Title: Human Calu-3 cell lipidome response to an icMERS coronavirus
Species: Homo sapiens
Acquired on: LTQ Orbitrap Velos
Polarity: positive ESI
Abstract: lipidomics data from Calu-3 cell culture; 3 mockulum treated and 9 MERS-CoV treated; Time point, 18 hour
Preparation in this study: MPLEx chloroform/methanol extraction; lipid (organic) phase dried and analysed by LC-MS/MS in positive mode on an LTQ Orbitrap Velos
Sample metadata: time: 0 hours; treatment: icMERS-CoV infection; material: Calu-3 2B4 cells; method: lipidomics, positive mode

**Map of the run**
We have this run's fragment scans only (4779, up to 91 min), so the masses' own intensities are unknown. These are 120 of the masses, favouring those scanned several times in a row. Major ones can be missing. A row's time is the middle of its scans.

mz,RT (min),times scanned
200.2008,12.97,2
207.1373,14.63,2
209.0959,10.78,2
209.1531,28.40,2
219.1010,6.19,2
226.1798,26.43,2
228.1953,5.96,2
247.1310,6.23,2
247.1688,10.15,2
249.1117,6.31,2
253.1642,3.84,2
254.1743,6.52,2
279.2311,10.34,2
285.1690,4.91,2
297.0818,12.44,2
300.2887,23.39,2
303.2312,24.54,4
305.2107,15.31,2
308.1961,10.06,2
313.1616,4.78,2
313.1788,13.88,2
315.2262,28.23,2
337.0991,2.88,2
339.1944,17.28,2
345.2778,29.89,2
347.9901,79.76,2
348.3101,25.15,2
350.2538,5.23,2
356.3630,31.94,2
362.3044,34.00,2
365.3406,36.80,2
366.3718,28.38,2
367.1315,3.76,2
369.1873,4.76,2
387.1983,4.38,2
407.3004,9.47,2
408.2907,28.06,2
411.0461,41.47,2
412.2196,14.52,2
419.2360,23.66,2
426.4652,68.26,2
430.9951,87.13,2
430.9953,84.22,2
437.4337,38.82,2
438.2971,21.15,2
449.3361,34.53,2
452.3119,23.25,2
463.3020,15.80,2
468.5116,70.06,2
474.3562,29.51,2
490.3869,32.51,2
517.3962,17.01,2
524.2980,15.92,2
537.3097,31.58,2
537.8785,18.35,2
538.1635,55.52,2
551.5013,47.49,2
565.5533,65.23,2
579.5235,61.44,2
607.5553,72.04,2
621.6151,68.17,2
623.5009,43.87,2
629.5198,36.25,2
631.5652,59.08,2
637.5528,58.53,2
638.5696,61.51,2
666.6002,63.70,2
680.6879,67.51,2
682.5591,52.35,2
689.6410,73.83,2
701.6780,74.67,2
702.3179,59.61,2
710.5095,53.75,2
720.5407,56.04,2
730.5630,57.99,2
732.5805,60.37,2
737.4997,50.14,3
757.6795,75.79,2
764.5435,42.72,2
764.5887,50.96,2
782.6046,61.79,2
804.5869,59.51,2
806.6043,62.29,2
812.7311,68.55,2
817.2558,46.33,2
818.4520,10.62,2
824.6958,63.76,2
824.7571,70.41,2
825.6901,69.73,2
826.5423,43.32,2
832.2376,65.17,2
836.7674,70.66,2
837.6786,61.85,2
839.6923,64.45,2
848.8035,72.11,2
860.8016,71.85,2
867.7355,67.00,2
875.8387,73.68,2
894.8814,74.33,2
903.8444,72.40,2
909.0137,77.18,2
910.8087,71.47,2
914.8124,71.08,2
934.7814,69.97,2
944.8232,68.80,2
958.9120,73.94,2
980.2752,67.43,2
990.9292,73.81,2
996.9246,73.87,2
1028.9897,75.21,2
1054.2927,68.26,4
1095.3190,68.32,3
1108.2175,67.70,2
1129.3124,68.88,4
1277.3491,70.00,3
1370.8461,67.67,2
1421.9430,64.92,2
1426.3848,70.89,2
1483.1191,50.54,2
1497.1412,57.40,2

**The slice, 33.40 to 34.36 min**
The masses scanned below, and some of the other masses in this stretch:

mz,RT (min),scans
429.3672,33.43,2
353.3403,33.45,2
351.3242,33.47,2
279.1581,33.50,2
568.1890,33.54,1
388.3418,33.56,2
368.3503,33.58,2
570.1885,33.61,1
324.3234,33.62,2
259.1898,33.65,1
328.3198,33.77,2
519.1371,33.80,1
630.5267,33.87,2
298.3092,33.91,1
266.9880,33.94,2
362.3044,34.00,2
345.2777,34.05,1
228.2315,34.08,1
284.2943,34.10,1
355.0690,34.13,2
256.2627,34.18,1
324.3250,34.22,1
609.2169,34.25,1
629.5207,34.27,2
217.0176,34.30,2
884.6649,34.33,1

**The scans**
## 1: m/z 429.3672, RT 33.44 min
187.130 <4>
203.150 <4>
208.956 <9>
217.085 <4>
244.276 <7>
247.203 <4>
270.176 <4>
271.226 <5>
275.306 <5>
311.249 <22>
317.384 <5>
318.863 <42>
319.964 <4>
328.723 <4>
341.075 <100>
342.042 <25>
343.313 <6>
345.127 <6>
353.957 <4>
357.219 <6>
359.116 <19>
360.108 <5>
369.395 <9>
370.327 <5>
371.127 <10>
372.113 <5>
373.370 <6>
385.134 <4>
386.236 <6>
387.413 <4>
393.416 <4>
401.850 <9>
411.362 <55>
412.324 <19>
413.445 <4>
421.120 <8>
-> Likely siloxane background ion. A better scan would help confirm this. (p = 0.93)

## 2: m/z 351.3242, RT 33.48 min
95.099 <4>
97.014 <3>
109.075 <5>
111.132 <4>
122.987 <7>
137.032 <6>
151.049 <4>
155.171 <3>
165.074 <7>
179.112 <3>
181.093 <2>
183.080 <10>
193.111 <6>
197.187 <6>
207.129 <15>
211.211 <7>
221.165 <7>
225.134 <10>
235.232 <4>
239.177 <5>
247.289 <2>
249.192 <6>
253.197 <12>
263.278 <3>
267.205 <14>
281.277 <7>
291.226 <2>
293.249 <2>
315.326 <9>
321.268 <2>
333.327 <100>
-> The ion is C23H43O2+. A better scan would help confirm this. Some main peaks are unassigned, so the spectrum may be mixed.

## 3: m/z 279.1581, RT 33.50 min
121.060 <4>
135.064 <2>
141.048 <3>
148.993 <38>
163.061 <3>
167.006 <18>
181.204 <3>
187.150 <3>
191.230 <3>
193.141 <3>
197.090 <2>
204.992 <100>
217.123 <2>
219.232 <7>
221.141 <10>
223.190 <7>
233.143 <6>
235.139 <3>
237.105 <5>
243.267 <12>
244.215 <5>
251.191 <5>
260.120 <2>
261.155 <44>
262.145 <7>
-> Tentative composition C16H23O4+. A better scan would help confirm this. Some main peaks are unassigned, so the spectrum may be mixed.

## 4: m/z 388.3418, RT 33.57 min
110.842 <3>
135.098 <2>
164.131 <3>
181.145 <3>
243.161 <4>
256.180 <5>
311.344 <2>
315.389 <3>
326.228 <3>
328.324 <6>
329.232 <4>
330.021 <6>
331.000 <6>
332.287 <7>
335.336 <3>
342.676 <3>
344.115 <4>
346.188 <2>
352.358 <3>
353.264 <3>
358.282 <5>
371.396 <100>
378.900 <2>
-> Tentative composition C22H46NO4+. A better scan would help confirm this. Some main peaks are unassigned, so the spectrum may be mixed.

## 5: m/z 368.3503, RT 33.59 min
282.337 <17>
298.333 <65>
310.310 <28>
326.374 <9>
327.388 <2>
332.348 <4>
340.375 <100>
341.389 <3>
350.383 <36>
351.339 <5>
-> The ion is C23H46NO2+. A better scan would help confirm this. Some main peaks are unassigned, so the spectrum may be mixed.

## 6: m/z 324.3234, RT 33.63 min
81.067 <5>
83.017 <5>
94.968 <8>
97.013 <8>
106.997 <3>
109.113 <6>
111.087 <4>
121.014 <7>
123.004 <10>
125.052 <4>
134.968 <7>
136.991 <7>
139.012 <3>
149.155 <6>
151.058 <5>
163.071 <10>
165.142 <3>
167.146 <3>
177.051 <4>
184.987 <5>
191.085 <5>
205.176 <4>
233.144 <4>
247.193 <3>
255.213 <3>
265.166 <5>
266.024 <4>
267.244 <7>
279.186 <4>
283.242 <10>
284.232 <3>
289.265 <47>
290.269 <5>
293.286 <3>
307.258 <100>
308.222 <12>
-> Tentative composition C21H42NO+. A better scan would help confirm this. Some main peaks are unassigned, so the spectrum may be mixed.

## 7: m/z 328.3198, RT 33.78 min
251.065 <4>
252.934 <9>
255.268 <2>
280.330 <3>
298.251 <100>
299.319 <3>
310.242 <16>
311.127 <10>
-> Tentative composition C20H42NO2+. Some main peaks are unassigned, so the spectrum may be mixed.

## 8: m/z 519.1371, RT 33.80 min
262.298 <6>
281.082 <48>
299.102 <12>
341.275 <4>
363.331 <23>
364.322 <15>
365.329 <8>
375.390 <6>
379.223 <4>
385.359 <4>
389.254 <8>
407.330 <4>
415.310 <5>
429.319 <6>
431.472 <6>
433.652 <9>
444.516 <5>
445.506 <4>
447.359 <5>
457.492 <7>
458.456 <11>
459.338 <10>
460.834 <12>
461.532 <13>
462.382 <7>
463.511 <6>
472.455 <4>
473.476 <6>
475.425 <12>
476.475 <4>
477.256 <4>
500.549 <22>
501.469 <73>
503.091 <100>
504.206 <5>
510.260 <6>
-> Likely siloxane background ion. A better scan would help confirm this. (p = 0.93)

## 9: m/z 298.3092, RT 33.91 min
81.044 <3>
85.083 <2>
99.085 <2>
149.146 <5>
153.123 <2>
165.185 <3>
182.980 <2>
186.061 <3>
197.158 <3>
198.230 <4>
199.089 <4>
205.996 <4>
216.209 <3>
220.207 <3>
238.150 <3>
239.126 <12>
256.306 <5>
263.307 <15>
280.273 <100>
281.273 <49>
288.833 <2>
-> Tentative composition C19H40NO+.

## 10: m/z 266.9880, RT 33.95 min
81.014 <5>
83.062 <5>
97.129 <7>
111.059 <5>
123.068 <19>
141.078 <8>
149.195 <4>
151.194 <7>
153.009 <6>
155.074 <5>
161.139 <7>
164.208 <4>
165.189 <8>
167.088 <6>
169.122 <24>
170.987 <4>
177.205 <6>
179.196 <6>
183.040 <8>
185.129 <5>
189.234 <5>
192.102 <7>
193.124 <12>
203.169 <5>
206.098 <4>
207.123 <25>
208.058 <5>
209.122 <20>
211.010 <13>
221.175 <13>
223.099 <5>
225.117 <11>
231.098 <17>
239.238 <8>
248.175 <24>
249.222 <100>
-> Likely inorganic or metal-containing ion. A better scan would help confirm this. (p = 0.78)

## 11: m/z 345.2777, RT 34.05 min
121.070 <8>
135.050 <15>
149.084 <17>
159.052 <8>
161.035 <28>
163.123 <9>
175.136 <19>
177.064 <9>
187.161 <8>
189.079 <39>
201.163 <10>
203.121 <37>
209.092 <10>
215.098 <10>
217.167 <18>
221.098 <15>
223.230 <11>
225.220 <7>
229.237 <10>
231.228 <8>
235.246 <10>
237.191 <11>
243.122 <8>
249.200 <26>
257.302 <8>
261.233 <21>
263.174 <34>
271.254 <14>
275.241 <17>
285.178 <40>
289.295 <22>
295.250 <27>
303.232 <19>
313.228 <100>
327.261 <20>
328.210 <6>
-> The ion is C23H37O2+. A better scan would help confirm this. Some main peaks are unassigned, so the spectrum may be mixed.

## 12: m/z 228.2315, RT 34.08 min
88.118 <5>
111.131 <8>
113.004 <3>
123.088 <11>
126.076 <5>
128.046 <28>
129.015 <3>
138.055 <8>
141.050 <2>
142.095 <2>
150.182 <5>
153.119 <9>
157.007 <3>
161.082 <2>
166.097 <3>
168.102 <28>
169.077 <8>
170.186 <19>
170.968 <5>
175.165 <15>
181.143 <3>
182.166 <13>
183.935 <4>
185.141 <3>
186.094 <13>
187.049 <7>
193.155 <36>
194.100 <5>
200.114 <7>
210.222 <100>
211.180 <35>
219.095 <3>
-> Tentative composition C14H30NO+. Some main peaks are unassigned, so the spectrum may be mixed.

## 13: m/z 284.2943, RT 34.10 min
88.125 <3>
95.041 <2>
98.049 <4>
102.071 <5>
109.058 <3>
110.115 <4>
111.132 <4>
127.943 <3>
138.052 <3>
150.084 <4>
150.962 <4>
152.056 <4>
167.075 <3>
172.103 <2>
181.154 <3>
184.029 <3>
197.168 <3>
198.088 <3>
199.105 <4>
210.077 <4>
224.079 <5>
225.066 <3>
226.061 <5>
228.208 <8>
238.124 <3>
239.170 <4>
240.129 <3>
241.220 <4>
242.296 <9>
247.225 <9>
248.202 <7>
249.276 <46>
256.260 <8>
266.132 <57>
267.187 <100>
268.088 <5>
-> Tentative composition C18H38NO+. Some main peaks are unassigned, so the spectrum may be mixed.

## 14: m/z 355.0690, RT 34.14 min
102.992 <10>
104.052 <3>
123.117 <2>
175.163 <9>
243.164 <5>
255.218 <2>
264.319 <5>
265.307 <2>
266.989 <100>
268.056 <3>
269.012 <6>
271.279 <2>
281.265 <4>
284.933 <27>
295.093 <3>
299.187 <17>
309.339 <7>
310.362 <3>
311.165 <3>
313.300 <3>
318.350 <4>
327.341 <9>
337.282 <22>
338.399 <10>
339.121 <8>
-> Likely siloxane background ion. A better scan would help confirm this. (p = 0.93)

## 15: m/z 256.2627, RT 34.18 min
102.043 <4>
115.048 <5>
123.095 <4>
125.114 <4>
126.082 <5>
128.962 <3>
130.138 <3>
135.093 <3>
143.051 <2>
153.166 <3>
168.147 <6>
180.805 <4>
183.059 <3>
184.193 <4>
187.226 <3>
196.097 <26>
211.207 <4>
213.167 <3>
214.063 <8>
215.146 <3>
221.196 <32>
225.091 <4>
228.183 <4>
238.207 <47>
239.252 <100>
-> Tentative composition C16H34NO+. Some main peaks are unassigned, so the spectrum may be mixed.

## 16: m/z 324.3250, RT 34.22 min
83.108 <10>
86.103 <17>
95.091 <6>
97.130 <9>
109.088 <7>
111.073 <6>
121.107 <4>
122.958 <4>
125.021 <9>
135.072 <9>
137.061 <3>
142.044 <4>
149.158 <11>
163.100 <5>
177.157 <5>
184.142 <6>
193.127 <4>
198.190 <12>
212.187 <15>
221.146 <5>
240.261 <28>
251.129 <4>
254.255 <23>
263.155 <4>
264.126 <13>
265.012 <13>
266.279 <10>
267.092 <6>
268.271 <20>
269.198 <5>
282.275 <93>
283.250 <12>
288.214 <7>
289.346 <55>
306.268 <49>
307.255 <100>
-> The ion is C21H42NO+. A better scan would help confirm this. Some main peaks are unassigned, so the spectrum may be mixed.

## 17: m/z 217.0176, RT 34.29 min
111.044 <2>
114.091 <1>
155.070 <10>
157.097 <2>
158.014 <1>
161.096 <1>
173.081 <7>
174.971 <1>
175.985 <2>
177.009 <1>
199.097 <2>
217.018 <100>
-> Small ions: 111.044 C6H7O2+.

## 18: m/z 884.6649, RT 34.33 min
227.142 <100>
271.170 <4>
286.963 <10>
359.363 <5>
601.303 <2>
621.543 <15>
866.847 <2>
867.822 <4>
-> C46H94NO14+; most likely C46H90O14 as [M+NH4]+. No structure assigned. A better scan would help confirm this. (p = 0.86).
Peak assignments: 227.142 C16H19O+

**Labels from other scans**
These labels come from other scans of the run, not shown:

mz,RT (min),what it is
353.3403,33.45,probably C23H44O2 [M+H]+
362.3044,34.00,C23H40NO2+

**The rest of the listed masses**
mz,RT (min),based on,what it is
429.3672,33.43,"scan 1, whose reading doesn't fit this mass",not assigned
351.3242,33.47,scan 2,probably C23H43O2+ (the spectrum may be mixed)
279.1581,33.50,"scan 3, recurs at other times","tentatively C16H23O4+ (the spectrum may be mixed) (perhaps background, or a peak's tail)"
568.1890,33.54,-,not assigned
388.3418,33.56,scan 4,tentatively C22H46NO4+ (the spectrum may be mixed)
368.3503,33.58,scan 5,probably C23H46NO2+ (the spectrum may be mixed)
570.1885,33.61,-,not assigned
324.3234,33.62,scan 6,tentatively C21H42NO+ (the spectrum may be mixed)
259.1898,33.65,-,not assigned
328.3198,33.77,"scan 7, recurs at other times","tentatively C20H42NO2+ (the spectrum may be mixed) (perhaps background, or a peak's tail)"
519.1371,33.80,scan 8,probably a siloxane background ion
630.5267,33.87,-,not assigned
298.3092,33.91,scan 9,tentatively C19H40NO+
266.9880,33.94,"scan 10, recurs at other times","probably an inorganic or metal-containing ion (perhaps background, or a peak's tail)"
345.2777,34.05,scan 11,probably C23H37O2+ (the spectrum may be mixed)
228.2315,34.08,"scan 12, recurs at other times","tentatively C14H30NO+ (the spectrum may be mixed) (perhaps background, or a peak's tail)"
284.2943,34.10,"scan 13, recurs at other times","tentatively C18H38NO+ (the spectrum may be mixed) (perhaps background, or a peak's tail)"
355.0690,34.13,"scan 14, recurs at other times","probably a siloxane background ion (perhaps background, or a peak's tail)"
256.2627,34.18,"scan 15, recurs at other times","tentatively C16H34NO+ (the spectrum may be mixed) (perhaps background, or a peak's tail)"
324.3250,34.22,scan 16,probably C21H42NO+ (the spectrum may be mixed)
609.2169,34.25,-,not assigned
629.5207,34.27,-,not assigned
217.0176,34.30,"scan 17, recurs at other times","not assigned (perhaps background, or a peak's tail)"
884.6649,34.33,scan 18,probably C46H90O14 [M+NH4]+